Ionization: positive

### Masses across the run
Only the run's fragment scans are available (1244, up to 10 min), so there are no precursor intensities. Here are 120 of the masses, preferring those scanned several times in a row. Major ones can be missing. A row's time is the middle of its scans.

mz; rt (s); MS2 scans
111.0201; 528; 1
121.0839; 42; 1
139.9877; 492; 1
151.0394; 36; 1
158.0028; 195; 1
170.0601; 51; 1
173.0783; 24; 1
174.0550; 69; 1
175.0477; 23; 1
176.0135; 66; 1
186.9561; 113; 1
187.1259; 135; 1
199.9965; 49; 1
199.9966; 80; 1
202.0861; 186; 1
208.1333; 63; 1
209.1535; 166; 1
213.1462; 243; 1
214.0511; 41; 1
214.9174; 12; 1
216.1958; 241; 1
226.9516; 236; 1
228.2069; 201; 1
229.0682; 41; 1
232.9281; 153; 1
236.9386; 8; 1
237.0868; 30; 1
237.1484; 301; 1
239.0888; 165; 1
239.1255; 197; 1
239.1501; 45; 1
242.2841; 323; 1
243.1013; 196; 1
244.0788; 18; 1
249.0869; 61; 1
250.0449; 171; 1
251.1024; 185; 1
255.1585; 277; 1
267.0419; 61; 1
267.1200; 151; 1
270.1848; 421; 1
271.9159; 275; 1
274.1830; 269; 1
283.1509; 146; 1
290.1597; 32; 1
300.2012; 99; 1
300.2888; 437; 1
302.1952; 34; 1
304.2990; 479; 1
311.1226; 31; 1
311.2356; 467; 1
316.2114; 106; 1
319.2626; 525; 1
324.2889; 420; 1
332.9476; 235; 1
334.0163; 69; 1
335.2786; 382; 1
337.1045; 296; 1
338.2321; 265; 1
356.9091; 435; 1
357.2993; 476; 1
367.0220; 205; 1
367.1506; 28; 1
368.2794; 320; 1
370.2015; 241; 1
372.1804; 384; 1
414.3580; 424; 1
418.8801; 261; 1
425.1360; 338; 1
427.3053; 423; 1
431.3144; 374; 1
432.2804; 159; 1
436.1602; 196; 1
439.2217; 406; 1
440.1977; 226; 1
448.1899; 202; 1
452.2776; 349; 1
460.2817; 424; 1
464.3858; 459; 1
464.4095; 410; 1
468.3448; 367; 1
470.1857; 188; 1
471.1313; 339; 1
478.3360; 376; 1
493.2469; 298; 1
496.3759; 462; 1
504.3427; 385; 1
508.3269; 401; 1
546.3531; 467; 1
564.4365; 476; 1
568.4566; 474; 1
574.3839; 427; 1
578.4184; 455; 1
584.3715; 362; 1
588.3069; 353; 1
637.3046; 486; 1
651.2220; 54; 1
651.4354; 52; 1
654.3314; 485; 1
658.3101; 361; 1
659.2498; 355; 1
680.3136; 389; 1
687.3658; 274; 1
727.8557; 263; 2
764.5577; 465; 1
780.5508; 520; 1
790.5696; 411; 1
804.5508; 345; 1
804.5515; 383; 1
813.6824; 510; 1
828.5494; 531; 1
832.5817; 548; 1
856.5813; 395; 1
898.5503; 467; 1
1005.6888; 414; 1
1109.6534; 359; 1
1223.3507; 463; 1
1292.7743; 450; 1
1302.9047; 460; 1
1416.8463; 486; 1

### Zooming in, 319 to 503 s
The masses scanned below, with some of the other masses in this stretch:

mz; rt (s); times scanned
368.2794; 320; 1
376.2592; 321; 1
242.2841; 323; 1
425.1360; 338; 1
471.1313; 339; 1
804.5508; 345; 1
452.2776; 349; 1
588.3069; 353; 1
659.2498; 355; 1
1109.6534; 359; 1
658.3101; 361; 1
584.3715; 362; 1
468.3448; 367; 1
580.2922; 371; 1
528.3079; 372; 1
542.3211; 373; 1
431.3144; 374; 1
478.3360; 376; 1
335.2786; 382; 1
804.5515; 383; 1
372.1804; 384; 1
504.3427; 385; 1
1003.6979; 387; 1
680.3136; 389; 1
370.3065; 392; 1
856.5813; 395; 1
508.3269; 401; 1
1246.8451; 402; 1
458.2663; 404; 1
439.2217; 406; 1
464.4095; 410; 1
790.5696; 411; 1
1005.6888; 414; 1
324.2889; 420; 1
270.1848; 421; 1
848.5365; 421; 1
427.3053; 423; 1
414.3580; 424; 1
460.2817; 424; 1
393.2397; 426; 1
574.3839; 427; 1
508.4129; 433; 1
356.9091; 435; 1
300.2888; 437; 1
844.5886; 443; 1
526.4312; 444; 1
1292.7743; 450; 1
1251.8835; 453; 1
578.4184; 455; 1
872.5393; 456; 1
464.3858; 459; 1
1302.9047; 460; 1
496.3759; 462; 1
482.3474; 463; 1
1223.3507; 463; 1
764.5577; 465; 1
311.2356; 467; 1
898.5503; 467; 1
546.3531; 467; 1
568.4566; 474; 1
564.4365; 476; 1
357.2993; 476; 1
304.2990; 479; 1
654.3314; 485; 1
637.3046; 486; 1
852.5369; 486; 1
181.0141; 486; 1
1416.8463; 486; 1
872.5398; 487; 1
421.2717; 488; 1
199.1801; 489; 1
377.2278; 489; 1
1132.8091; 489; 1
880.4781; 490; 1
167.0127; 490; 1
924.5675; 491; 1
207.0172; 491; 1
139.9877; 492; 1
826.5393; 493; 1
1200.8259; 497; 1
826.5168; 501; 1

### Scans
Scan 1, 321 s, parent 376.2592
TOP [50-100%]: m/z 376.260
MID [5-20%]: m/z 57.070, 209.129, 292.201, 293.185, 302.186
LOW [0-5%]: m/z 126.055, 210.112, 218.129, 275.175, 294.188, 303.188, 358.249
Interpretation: Composition C21H34N3O3+; not identified further. Estimated probability 0.93. Likely class: Benzene and substituted derivatives.
Peaks: 57.070: C4H9+; 126.055: C6H8NO2+; 209.129: C11H17N2O2+; 210.112: C11H16NO3+; 218.129: C12H16N3O+; 275.175: C16H23N2O2+; 292.201: C16H26N3O2+ (C5H8O lost); 293.185: C16H25N2O3+ (C5H9N lost); 302.186: C17H24N3O2+ (C4H10O lost); 358.249: C21H32N3O2+ (H2O lost); 376.260: precursor

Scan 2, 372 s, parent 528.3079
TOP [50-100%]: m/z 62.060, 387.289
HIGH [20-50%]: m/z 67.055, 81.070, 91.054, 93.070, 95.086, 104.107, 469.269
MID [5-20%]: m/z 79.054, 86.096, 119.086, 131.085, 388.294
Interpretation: Composition C27H47NO7P+; not identified further. Estimated probability 1.00. Likely class: Glycerophospholipids.
Peaks: 62.060: C2H8NO+; 67.055: C5H7+; 79.054: C6H7+; 81.070: C6H9+; 86.096: C5H12N+; 91.054: C7H7+; 93.070: C7H9+; 95.086: C7H11+; 104.107: C5H14NO+; 119.086: C9H11+; 131.085: C10H11+; 387.289: C25H39O3+

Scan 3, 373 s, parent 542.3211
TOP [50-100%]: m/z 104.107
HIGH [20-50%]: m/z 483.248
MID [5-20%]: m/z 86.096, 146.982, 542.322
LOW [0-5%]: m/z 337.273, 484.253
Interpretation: Composition C26H50NNaO7P+; not identified further. Estimated probability 0.97. Likely class: Glycerophospholipids.
Peaks: 86.096: C5H12N+; 104.107: C5H14NO+; 146.982: C2H5NaO4P+; 337.273: C21H37O3+; 483.248: C23H41NaO7P+ (C3H9N lost); 542.322: precursor

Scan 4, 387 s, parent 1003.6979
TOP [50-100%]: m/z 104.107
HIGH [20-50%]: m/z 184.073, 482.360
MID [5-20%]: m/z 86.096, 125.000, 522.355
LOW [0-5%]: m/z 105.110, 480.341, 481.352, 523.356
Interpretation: Low-mass fragments fit 104.107 C5H14NO+, 86.096 C5H12N+. Often a marker: 104.107 (choline); isomers are possible.

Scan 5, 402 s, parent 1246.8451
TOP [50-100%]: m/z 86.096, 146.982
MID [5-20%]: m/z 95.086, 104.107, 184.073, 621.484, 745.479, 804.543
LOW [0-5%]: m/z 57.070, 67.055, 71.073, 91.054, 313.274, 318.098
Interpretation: Low-mass fragments fit 104.107 C5H14NO+, 95.086 C7H11+, 86.096 C5H12N+.

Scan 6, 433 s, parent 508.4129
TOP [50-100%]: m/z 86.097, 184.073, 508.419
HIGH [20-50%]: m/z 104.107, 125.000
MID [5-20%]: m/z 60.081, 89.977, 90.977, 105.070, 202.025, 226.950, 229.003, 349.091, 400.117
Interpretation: Low-mass fragments fit 105.070 C8H9+, 104.107 C5H14NO+, 86.097 C5H12N+. Often a marker: 104.107 (choline); isomers are possible. Candidate ion formulas, none certain: C27H59NO5P+ 0.11.

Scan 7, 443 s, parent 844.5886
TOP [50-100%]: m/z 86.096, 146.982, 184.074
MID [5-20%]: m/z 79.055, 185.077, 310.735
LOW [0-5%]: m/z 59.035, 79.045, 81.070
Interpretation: Low-mass fragments fit 86.096 C5H12N+, 79.055 C6H7+.

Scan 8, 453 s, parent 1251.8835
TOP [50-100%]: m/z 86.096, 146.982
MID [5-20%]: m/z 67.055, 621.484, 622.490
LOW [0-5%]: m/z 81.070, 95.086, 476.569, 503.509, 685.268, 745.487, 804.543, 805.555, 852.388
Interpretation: Low-mass fragments fit 86.096 C5H12N+, 67.055 C5H7+.

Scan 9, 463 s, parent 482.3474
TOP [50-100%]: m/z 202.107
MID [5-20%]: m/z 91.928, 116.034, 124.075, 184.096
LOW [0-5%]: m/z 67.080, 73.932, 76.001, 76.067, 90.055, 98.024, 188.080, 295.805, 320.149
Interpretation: Ion C27H48NO6+, likely [M+H]+ of C27H47NO6; structure open. Estimated probability 0.90.
Peaks: 116.034: C4H6NO3+; 124.075: C7H10NO+; 184.096: C9H14NO3+; 202.107: C9H16NO4+

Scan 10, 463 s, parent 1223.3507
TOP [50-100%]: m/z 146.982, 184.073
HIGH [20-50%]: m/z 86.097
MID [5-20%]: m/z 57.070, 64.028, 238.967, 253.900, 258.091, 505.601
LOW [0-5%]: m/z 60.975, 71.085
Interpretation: Low-mass fragments fit 86.097 C5H12N+, 57.070 C4H9+.

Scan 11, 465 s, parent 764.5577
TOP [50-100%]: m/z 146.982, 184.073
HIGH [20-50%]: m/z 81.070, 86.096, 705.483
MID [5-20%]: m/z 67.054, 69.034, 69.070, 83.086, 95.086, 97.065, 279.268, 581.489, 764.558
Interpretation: Ion C42H80NNaO7P+, likely [M+Na]+ of C42H80NO7P; structure open. Estimated probability 0.91. Likely class: Glycerophospholipids.
Peaks: 67.054: C5H7+; 69.034: C4H5O+; 69.070: C5H9+; 81.070: C6H9+; 83.086: C6H11+; 86.096: C5H12N+; 95.086: C7H11+; 97.065: C6H9O+; 146.982: C2H5NaO4P+; 279.268: C19H35O+; 705.483: C39H71NaO7P+ (C3H9N lost); 764.558: precursor

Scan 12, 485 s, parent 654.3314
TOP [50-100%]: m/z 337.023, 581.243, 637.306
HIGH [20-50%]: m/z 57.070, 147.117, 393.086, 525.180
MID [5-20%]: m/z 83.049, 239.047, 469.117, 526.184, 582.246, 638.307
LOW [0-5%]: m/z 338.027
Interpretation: [M+NH4]+ of C33H50O8P2; best candidate, uncertain: CC(C)(C)c1ccc(OP2(=O)OCC3(CO2)COP(=O)(Oc2ccc(C(C)(C)C)cc2C(C)(C)C)OC3)c(C(C)(C)C)c1. Estimated probability 0.64. Likely class: Organic phosphoric acids and derivatives.
Chance of each structure for C33H50O8P2 [M+NH4]+: 64% CC(C)(C)c1ccc(OP2(=O)OCC3(CO2)COP(=O)(Oc2ccc(C(C)(C)C)cc2C(C)(C)C)OC3)c(C(C)(C)C)c1; 36% not listed
Peaks: 57.070: C4H9+; 83.049: C5H7O+; 147.117: C11H15+; 239.047: C11H12O4P+; 337.023: C11H15O8P2+; 393.086: C15H23O8P2+; 469.117: C21H27O8P2+; 525.180: C25H35O8P2+; 581.243: C29H43O8P2+ (C4H11N lost); 637.306: C33H51O8P2+ (NH3 lost)

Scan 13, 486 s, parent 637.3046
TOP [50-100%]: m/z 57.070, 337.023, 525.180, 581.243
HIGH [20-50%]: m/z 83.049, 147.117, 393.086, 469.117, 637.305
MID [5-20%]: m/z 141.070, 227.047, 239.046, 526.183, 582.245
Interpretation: Appears at about the same time as scan 12, and the two masses fit one molecule, C33H50O8P2, as [M+NH4]+ there and [M+H]+ here. The ion is then C33H51O8P2+.
Chance of each structure for C33H50O8P2 [M+H]+: 49% CC(C)(C)c1ccc(OP2(=O)OCC3(CO2)COP(=O)(Oc2ccc(C(C)(C)C)cc2C(C)(C)C)OC3)c(C(C)(C)C)c1; 51% not listed
Peaks: 57.070: C4H9+; 83.049: C5H7O+; 141.070: C11H9+; 147.117: C11H15+; 227.047: C10H12O4P+; 239.046: C11H12O4P+; 337.023: C11H15O8P2+; 393.086: C15H23O8P2+; 469.117: C21H27O8P2+; 525.180: C25H35O8P2+; 581.243: C29H43O8P2+ (C4H8 lost); 637.305: precursor

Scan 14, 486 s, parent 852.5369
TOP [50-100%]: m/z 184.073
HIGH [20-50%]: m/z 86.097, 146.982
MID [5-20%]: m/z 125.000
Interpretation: Ion formula probably C46H79NO11P+. This ion alone may not settle the call. Estimated probability 0.58.
Peaks: 86.097: C5H12N+; 125.000: C2H6O4P+; 184.073: C5H15NO4P+

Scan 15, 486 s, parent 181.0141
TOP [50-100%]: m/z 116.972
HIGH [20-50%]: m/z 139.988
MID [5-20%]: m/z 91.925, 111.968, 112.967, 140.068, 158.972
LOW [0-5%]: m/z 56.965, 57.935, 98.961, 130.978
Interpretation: Reads as inorganic or metal-containing ion. Estimated probability 0.80.

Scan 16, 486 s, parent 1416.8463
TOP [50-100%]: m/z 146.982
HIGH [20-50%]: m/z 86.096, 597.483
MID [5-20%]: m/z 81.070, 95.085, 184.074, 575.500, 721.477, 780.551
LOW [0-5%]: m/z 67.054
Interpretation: Low-mass fragments fit 95.085 C7H11+, 86.096 C5H12N+, 81.070 C6H9+.

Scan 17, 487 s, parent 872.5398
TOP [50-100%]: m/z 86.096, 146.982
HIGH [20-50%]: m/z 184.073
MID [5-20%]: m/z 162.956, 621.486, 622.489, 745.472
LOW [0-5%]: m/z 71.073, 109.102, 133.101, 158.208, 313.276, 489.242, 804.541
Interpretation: Ion formula probably C47H80NNaO10P+. This ion alone may not settle the call. Estimated probability 0.53.
Peaks: 86.096: C5H12N+; 109.102: C8H13+; 133.101: C10H13+; 146.982: C2H5NaO4P+

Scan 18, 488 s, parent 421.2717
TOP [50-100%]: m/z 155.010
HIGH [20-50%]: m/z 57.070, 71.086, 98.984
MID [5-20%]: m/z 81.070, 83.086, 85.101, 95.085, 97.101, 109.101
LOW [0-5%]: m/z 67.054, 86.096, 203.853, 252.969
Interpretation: Ion formula probably C21H42O6P+. Estimated probability 0.74. Likely class: Glycerophospholipids.
Chance of each structure for C21H41O6P [M+H]+: 41% CPA(18:0/0:0), CCCCCCCCCCCCCCCCCC(=O)OCC1COP(=O)(O)O1; 59% not listed
Peaks: 57.070: C4H9+; 67.054: C5H7+; 71.086: C5H11+; 81.070: C6H9+; 83.086: C6H11+; 85.101: C6H13+; 95.085: C7H11+; 97.101: C7H13+; 98.984: H4O4P+; 109.101: C8H13+; 155.010: C3H8O5P+

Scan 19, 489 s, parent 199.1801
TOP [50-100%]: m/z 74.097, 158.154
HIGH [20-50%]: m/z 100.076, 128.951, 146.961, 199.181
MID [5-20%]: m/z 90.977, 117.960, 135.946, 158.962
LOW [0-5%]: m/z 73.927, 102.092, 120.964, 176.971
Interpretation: Ion formula probably C11H23N2O+. Estimated probability 0.64.
Peaks: 74.097: C4H12N+; 100.076: C5H10NO+ (C6H13N lost); 158.154: C9H20NO+ (C2H3N lost); 199.181: precursor

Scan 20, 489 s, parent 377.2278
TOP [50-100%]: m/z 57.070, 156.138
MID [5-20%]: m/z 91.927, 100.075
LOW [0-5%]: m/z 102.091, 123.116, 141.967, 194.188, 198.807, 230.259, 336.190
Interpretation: Candidate ion formulas, none certain: C17H33N2O7+ 0.61. If C17H33N2O7+: assigned product ions: 156.138 C9H18NO+, 100.075 C5H10NO+, 57.070 C4H9+.

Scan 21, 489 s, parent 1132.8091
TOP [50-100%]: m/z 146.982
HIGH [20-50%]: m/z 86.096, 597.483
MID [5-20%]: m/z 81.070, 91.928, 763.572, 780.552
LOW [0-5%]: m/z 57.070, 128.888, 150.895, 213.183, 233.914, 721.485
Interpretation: Low-mass fragments fit 86.096 C5H12N+, 81.070 C6H9+. Often a marker: 86.096 (leucine or isoleucine immonium); isomers are possible.

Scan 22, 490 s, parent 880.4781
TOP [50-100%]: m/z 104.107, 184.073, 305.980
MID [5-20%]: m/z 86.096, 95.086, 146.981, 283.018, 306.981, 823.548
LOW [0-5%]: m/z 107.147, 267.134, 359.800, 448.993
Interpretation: Low-mass fragments fit 104.107 C5H14NO+, 95.086 C7H11+, 86.096 C5H12N+. Often a marker: 104.107 (choline); isomers are possible.

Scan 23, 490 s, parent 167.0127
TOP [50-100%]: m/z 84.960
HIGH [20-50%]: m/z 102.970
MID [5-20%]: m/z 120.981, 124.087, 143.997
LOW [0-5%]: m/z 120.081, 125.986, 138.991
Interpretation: Reads as inorganic or metal-containing ion. Estimated probability 0.80.

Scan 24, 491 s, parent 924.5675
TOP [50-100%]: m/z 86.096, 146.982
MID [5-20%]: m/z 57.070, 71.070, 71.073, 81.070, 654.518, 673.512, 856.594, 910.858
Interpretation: Low-mass fragments fit 86.096 C5H12N+, 81.070 C6H9+, 57.070 C4H9+. Often a marker: 86.096 (leucine or isoleucine immonium); isomers are possible.

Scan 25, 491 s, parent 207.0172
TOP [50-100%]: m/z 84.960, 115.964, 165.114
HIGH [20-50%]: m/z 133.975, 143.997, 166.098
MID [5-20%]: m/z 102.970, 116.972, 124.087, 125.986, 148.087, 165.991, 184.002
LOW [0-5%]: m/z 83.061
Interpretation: Reads as inorganic or metal-containing ion. A better scan would help confirm this. Estimated probability 0.78.

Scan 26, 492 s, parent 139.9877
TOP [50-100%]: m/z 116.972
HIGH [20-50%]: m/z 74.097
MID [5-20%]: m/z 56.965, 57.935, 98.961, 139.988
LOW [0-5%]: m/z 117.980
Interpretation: Reads as inorganic or metal-containing ion. Estimated probability 0.80.

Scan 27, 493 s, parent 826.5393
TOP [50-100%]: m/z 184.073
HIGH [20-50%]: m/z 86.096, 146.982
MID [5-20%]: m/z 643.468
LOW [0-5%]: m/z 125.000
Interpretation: Ion formula probably C46H78NNaO8P+. Estimated probability 0.74. Likely class: Glycerophospholipids. A better scan would help confirm this.
Peaks: 86.096: C5H12N+; 146.982: C2H5NaO4P+

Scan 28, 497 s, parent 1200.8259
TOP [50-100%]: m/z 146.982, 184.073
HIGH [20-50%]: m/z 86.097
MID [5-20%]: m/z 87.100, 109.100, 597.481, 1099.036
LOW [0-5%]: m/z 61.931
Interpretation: Low-mass fragments fit 109.100 C8H13+, 86.097 C5H12N+.

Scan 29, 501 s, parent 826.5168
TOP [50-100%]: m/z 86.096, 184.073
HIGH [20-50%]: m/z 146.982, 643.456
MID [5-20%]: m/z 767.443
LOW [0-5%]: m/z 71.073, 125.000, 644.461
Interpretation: Composition C42H78NNaO11P+; not identified further. Estimated probability 0.93. Likely class: Glycerophospholipids.
Peaks: 86.096: C5H12N+; 146.982: C2H5NaO4P+

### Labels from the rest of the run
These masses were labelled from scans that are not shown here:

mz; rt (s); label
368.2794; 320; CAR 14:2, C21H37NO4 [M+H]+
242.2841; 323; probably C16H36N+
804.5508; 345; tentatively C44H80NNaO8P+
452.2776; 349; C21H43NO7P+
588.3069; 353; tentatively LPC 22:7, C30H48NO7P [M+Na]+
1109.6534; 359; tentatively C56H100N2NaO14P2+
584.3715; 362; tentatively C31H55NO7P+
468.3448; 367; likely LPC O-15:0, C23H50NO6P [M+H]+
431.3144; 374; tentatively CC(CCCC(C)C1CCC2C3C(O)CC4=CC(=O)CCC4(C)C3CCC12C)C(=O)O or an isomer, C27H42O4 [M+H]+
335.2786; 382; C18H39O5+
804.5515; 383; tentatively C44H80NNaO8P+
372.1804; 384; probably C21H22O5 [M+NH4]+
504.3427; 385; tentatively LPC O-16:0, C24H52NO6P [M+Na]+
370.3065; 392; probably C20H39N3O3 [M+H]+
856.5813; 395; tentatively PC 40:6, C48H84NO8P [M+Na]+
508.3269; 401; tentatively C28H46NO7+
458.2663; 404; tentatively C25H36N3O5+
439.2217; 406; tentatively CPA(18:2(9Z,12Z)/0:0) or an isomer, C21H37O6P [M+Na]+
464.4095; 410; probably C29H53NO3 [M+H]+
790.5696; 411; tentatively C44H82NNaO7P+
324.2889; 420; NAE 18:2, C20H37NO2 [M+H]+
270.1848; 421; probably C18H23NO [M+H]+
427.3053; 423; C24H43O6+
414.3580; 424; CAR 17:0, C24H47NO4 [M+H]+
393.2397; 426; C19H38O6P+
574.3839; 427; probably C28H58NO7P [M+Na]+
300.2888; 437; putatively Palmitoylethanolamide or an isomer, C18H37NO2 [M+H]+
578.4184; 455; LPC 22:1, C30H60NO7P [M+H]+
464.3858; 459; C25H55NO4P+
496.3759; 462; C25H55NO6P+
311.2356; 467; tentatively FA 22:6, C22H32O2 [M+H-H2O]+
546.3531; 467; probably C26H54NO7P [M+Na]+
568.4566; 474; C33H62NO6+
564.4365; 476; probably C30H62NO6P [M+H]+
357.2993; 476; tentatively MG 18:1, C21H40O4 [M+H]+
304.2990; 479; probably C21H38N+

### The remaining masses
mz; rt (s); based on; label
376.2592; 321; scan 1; C21H34N3O3+
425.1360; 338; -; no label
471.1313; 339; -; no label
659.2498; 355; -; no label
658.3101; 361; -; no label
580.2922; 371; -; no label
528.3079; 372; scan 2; C27H47NO7P+
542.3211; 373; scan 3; C26H50NNaO7P+
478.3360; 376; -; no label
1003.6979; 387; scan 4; no label
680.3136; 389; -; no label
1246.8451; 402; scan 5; no label
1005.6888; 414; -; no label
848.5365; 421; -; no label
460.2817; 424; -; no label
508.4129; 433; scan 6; no label
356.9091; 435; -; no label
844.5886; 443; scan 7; no label
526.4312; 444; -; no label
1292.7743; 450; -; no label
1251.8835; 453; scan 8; no label
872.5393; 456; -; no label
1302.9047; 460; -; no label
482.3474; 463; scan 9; probably C27H47NO6 [M+H]+
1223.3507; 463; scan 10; no label
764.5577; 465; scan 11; probably C42H80NO7P [M+Na]+
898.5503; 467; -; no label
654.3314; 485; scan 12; tentatively CC(C)(C)c1ccc(OP2(=O)OCC3(CO2)COP(=O)(Oc2ccc(C(C)(C)C)cc2C(C)(C)C)OC3)c(C(C)(C)C)c1, C33H50O8P2 [M+NH4]+, usually a lab contaminant
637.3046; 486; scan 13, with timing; probably [M+H]+ of the molecule that gives 654.3314 (C33H50O8P2), usually a lab contaminant
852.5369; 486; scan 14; tentatively C46H79NO11P+
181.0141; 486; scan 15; probably an inorganic or metal-containing ion
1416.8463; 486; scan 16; no label
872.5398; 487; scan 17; tentatively C47H80NNaO10P+
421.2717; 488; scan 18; tentatively C21H42O6P+
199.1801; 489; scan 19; tentatively C11H23N2O+
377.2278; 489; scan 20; no label
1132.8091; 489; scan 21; no label
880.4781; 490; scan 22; no label
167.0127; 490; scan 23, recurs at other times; probably an inorganic or metal-containing ion (perhaps background, or a peak's tail)
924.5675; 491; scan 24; no label
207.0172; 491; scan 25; probably an inorganic or metal-containing ion
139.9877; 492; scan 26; probably an inorganic or metal-containing ion
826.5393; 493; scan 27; tentatively C46H78NNaO8P+
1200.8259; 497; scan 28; no label
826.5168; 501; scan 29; C42H78NNaO11P+

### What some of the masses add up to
- At 485 s, 2 masses probably come from one molecule, tentatively CC(C)(C)c1ccc(OP2(=O)OCC3(CO2)COP(=O)(Oc2ccc(C(C)(C)C)cc2C(C)(C)C)OC3)c(C(C)(C)C)c1 (C33H50O8P2), usually a lab contaminant: 654.3314 [M+NH4]+ and 637.3046 [M+H]+.